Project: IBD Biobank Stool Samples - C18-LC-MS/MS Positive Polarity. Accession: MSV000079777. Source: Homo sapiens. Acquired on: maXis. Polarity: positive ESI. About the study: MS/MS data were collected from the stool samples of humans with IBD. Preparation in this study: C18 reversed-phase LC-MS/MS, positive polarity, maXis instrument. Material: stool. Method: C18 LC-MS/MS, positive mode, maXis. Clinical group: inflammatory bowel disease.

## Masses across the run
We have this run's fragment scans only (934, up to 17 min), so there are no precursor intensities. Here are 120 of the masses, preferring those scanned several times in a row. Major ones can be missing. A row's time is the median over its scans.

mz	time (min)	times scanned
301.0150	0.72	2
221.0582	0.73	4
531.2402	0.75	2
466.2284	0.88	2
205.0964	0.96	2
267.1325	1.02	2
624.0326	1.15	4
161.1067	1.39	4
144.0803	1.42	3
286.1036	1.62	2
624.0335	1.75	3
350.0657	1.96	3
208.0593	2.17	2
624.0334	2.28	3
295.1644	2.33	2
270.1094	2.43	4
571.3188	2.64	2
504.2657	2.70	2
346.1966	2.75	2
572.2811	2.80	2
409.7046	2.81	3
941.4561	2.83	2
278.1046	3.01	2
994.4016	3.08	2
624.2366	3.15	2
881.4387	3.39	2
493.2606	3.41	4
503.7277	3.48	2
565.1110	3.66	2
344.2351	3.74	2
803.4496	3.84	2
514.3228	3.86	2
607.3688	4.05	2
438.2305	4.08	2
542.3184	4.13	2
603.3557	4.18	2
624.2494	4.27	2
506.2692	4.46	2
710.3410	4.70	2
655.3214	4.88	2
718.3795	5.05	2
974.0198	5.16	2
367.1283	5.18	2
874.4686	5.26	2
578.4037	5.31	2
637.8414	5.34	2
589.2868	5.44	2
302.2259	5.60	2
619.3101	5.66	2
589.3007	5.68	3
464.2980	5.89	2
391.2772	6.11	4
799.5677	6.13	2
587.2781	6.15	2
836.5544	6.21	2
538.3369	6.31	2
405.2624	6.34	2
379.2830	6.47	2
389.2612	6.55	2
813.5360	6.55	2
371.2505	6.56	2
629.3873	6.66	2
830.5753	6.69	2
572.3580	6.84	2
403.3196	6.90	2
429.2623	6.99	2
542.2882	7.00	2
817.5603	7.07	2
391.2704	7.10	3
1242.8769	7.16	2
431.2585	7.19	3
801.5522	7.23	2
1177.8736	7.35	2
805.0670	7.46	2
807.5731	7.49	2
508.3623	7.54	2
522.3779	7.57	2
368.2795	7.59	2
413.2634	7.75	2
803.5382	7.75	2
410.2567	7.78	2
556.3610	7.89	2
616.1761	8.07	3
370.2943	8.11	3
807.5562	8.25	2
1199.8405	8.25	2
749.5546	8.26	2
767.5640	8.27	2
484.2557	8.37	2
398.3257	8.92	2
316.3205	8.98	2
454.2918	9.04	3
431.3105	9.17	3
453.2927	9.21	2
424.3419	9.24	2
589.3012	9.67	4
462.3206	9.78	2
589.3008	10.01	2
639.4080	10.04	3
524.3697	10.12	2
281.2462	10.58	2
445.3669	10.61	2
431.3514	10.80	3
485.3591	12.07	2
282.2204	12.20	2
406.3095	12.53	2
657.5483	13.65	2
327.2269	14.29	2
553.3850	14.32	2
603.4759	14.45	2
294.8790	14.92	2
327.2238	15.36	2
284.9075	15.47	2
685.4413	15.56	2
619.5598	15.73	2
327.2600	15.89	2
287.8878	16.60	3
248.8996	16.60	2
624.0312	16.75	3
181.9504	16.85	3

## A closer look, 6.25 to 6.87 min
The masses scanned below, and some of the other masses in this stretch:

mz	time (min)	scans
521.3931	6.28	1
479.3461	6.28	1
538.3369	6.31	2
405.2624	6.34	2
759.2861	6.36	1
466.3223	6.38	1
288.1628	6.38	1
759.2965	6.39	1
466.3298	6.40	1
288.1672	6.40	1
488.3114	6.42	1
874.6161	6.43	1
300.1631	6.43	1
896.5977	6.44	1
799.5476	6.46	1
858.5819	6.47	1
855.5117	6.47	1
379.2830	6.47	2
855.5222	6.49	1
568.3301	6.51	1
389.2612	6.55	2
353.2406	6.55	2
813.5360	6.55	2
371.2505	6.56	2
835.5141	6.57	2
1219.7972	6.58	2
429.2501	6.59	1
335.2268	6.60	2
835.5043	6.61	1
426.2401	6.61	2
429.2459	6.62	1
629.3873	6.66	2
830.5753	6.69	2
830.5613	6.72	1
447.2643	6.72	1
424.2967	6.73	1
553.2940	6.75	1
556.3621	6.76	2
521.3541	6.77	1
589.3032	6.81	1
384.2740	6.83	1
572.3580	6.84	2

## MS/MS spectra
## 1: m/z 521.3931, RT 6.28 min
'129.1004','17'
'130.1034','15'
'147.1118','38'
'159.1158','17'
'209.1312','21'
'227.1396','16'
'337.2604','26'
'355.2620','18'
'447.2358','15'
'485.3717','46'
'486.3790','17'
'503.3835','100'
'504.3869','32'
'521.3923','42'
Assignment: [M+H]+ of C30H52N2O5; probably Lys-DCA, CC(CCC(=O)NC(CCCCN)C(=O)O)C1CCC2C3CCC4CC(O)CCC4(C)C3CC(O)C12C or a near isomer. Likely class: Steroids and steroid derivatives.
Structure candidates for C30H52N2O5 [M+H]+, most likely first:
Lys-DCA, CC(CCC(=O)NC(CCCCN)C(=O)O)C1CCC2C3CCC4CC(O)CCC4(C)C3CC(O)C12C: 0.11
Lys-CDCA, CC(CCC(=O)NC(CCCCN)C(=O)O)C1CCC2C3C(O)CC4CC(O)CCC4(C)C3CCC12C: 0.07
CC(CCC(=O)NC(CCCCN)C(=O)O)C1CCC2C3C(O)CC4CCCCC4(C)C3CC(O)C12C (in silico): 0.05
CC(CCC(=O)NCCCCC(N)C(=O)O)C1CCC2C3C(O)CC4CC(O)CCC4(C)C3CCC12C (in silico): 0.03
something else: 0.74
Peaks:
147.1118 C6H15N2O2+
159.1158 C12H15+
209.1312 C16H17+
337.2604 C20H35NO3+•
485.3717 C30H49N2O3+ (2 H2O lost)
486.3790 C30H50N2O3+•
503.3835 C30H51N2O4+ (H2O lost)
521.3923 C30H53N2O5+ precursor

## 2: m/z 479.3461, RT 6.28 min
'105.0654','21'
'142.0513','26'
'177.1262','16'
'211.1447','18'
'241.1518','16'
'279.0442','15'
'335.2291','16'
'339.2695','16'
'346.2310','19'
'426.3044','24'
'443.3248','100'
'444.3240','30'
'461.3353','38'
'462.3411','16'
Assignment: C27H47N2O5+; most likely C27H46N2O5 as [M+H]+. No structure assigned.

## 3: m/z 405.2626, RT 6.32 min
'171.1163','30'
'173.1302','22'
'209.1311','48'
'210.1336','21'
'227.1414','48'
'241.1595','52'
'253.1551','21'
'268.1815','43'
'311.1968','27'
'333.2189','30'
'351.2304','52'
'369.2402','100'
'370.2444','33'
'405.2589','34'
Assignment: Composition C24H37O5+; not identified further. A better scan would help confirm this.
Peaks:
171.1163 C13H15+
209.1311 C16H17+
227.1414 C16H19O+
268.1815 C19H24O+•
333.2189 C24H29O+
351.2304 C24H31O2+ (3 H2O lost)
369.2402 C24H33O3+ (2 H2O lost)
405.2589 C24H37O5+ precursor

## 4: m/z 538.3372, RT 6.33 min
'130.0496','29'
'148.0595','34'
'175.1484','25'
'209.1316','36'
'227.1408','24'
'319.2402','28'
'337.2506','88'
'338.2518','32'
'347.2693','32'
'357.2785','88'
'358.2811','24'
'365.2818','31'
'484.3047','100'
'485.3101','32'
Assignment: [M+H]+ of C29H47NO8; best candidate, uncertain: Glu-CA, CC(CCC(=O)NC(CCC(=O)O)C(=O)O)C1CCC2C3C(O)CC4CC(O)CCC4(C)C3CC(O)C12C. Likely class: Steroids and steroid derivatives.
Structure candidates for C29H47NO8 [M+H]+, most likely first:
Glu-CA, CC(CCC(=O)NC(CCC(=O)O)C(=O)O)C1CCC2C3C(O)CC4CC(O)CCC4(C)C3CC(O)C12C: 0.54
something else: 0.46
Peaks:
130.0496 C5H8NO3+
148.0595 C5H10NO4+
175.1484 C13H19+
209.1316 C16H17+
227.1408 C16H19O+
357.2785 C24H37O2+
365.2818 C26H37O+
484.3047 C29H42NO5+ (3 H2O lost)

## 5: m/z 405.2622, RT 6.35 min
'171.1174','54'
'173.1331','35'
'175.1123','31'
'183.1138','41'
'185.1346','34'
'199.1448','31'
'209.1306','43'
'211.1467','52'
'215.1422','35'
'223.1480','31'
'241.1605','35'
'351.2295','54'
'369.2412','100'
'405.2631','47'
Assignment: Composition C24H37O5+; not identified further.

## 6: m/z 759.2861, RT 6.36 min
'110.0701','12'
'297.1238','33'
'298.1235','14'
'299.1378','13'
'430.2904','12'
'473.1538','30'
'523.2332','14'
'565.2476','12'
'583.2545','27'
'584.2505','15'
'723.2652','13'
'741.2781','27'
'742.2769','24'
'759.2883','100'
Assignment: Precursor loses 2 H2O to 723.2652, C6H8O6 to 583.2545. Ranked ion formulas (unconfirmed): C37H45F2N4O9S+, score 0.83; C39H43N4O12+, score 0.17. If right, neutral C37H44F2N4O9S, [M+H]+. Assuming C37H45F2N4O9S+: peaks explained: 741.2781 C37H43F2N4O8S+, 723.2652 C37H41F2N4O7S+, 110.0701 C5H8N3+.

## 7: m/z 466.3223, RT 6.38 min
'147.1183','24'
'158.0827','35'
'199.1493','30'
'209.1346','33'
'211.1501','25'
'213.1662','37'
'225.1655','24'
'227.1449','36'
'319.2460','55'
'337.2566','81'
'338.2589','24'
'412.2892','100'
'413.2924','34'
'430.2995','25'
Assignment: Precursor loses 2 H2O to 430.2995, 3 H2O to 412.2892.

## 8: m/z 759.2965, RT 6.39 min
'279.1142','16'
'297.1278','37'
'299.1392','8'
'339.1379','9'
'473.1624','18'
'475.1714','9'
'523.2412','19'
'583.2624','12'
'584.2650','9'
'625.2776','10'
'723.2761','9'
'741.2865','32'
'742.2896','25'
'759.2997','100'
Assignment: Precursor loses H2O to 741.2865, 2 H2O to 723.2761, C6H8O6 to 583.2624. Ranked ion formulas (unconfirmed): C37H47N2O15+, score 0.15.

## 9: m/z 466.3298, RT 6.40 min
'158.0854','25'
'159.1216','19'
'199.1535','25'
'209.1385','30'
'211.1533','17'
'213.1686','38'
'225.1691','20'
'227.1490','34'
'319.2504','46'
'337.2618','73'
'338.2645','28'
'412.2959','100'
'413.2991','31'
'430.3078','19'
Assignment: Precursor loses 2 H2O to 430.3078, 3 H2O to 412.2959.

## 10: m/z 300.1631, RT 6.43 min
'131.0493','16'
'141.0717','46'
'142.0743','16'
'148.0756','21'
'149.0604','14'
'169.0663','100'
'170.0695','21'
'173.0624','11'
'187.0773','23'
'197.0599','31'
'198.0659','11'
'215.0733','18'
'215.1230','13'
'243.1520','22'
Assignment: No confident match or formula.

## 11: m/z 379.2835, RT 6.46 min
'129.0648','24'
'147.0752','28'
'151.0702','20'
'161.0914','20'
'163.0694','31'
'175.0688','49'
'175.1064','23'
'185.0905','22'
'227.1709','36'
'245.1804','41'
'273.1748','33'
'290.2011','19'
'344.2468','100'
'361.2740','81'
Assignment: Best ion formula, uncertain: C23H39O4+. Much of the strong signal is not assigned to this ion.

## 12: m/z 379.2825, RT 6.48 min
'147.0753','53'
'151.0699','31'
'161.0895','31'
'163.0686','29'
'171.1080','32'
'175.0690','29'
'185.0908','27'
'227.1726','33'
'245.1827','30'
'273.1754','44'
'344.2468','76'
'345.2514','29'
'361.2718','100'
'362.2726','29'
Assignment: Best ion formula, uncertain: C23H39O4+. A better scan would help confirm this. Much of the strong signal is not assigned to this ion.

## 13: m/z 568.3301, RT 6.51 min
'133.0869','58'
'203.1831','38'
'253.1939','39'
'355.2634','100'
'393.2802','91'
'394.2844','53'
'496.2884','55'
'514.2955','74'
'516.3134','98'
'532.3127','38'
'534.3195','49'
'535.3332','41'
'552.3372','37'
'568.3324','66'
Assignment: Precursor loses 3 H2O to 514.2955.

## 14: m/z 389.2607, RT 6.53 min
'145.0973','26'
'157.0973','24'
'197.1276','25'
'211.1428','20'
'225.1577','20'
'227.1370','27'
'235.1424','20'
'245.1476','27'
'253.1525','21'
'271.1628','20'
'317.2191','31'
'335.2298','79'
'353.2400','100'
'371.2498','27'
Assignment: Precursor loses H2O to 371.2498, 2 H2O to 353.2400, 3 H2O to 335.2298.

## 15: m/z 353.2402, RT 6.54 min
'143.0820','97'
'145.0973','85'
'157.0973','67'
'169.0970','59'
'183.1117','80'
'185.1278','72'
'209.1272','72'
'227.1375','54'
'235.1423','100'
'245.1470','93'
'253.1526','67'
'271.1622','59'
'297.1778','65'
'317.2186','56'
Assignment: Precursor loses 2 H2O to 317.2186, C4H8 to 297.1778.

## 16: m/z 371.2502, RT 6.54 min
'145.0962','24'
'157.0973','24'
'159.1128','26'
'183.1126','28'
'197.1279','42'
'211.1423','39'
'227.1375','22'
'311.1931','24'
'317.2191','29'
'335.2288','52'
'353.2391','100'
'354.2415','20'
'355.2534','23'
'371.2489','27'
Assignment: Precursor loses H2O to 353.2391, 2 H2O to 335.2288, 3 H2O to 317.2191. Low-mass fragments fit 145.0962 C6H13N2O2+.

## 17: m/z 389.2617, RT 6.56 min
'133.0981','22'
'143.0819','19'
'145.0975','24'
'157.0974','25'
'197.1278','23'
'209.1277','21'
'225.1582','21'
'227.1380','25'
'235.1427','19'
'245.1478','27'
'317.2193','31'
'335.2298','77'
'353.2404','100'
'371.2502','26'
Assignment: Precursor loses H2O to 371.2502, 2 H2O to 353.2404, 3 H2O to 335.2298. Ranked ion formulas (unconfirmed): C19H37N2O6+, score 0.37.

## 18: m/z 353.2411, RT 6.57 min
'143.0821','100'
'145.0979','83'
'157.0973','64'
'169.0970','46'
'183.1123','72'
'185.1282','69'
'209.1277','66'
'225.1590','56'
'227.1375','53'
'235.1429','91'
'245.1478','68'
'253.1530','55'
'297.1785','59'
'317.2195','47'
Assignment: Precursor loses 2 H2O to 317.2195, C4H8 to 297.1785.

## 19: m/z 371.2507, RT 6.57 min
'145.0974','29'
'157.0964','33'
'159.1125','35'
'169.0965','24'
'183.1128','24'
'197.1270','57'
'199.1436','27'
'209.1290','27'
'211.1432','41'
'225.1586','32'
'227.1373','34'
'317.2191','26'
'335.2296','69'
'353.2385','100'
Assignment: Precursor loses H2O to 353.2385, 2 H2O to 335.2296, 3 H2O to 317.2191. Ranked ion formulas (unconfirmed): C17H34F3N2O3+, score 0.19.

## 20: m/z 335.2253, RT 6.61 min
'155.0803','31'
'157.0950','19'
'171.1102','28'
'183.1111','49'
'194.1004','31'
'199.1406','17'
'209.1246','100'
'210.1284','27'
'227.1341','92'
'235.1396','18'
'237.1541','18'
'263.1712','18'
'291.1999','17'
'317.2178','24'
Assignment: Unassigned.

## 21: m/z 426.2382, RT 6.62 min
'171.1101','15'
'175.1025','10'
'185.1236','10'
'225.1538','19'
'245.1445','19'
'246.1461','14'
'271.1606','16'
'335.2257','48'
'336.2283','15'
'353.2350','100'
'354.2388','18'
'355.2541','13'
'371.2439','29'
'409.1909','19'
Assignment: Unassigned.

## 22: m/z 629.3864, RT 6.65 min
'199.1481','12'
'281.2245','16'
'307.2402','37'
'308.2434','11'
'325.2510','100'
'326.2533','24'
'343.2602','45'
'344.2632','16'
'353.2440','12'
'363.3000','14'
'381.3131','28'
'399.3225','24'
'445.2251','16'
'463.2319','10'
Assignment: Not annotated.

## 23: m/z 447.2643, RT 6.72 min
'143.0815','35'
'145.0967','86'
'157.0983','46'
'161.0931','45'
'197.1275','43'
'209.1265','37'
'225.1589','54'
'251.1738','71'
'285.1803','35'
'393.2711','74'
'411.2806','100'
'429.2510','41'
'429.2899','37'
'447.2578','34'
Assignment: Precursor loses H2O to 429.2510.

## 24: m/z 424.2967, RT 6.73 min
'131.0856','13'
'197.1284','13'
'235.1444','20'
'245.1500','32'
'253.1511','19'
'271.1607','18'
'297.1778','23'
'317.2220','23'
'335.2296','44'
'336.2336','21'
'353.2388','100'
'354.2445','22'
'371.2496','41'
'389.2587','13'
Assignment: Precursor loses H2O + NH3 to 389.2587. Low-mass fragments fit 131.0856 C10H11+.

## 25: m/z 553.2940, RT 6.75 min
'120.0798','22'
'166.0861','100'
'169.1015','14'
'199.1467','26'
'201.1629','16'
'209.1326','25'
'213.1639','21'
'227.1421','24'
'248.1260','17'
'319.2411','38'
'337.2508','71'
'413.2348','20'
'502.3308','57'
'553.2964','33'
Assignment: Low-mass fragments fit 169.1015 C13H13+, 120.0798 C8H10N+. Often a marker: 120.0798 (phenylalanine immonium); isomers are possible.

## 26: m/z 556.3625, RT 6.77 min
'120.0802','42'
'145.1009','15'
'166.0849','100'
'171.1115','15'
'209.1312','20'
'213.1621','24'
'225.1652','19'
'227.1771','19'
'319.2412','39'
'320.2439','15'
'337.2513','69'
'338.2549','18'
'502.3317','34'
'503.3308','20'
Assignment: [M+H]+ of C33H49NO6. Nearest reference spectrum Phe-CA, CC(CCC(=O)NC(Cc1ccccc1)C(=O)O)C1CCC2C3C(O)CC4CC(O)CCC4(C)C3CC(O)C12C; the fit is partial, so an isomer is as likely. Ambiguous: Phe-gMCA (CC(CCC(=O)NC(Cc1ccccc1)C(=O)O)C1CCC2C3C(O)C(O)C4CC(O)CCC4(C)C3CCC12C) fits too.
Peaks:
120.0802 C8H10N+
145.1009 C11H13+
166.0849 C9H12NO2+
209.1312 C16H17+
213.1621 C16H21+
227.1771 C17H23+
319.2412 C24H31+
337.2513 C24H33O+
502.3317 C33H44NO3+ (3 H2O lost)

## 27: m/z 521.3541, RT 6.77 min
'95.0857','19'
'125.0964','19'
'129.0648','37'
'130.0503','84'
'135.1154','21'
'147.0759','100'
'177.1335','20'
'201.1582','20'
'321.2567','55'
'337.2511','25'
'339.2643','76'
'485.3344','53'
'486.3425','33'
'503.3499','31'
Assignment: Low-mass fragments fit 130.0503 C5H8NO3+, 129.0648 C5H9N2O2+, 125.0964 C8H13O+, 95.0857 C7H11+.

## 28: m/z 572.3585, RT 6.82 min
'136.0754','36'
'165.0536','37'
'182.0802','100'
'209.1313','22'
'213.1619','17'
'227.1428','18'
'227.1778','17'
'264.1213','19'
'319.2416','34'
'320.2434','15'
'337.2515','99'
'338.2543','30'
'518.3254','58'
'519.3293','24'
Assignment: Level 2: Tyr-CA | C33H49NO7 | [M+H]+ | CC(CCC(=O)NC(Cc1ccc(O)cc1)C(=O)O)C1CCC2C3C(O)CC4CC(O)CCC4(C)C3CC(O)C12C.
Peaks:
136.0754 C8H10NO+ tyrosine immonium
165.0536 C9H9O3+ (*C(Cc1ccc(O)cc1)C(=O)O)
182.0802 C9H12NO3+ (*NC(Cc1ccc(O)cc1)C(=O)O)
209.1313 C16H17+
213.1619 C16H21+
227.1428 C16H19O+
227.1778 C17H23+
264.1213 C14H18NO4+ (*C(C)CCC(=O)NC(Cc1ccc(O)cc1)C(=O)O)
319.2416 C24H31+
337.2515 C24H33O+
518.3254 C33H44NO4+ (3 H2O lost)

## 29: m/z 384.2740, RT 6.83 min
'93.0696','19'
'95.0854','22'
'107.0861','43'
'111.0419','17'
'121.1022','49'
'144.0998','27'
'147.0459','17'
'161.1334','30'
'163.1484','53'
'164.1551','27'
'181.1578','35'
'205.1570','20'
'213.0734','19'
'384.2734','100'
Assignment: Best ion formula, uncertain: C21H38NO5+.

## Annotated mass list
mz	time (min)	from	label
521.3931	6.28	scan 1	likely Lys-DCA or an isomer, C30H52N2O5 [M+H]+
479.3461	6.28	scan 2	probably C27H46N2O5 [M+H]+
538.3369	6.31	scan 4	tentatively Glu-CA, C29H47NO8 [M+H]+
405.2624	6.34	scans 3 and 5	probably C24H37O5+
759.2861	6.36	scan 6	no label
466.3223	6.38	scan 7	no label
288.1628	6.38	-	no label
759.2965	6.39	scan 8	no label
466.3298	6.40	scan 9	no label
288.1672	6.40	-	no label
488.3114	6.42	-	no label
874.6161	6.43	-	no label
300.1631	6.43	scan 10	no label
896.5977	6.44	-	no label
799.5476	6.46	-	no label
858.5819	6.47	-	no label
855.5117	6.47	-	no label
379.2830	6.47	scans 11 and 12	tentatively C23H39O4+ (the spectrum may be mixed)
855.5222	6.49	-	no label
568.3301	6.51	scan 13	no label
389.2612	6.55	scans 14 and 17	no label
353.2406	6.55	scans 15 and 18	no label
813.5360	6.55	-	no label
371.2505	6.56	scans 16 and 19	no label
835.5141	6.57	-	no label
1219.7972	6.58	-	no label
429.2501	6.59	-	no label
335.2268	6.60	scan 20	no label
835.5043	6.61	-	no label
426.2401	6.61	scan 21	no label
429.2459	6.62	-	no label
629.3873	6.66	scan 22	no label
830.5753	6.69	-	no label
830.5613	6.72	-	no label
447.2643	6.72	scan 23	no label
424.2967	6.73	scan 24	no label
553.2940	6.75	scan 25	no label
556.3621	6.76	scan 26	tentatively Phe-CA or an isomer, C33H49NO6 [M+H]+
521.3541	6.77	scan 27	no label
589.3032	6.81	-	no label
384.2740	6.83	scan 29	tentatively C21H38NO5+
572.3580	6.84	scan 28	putatively Tyr-CA, C33H49NO7 [M+H]+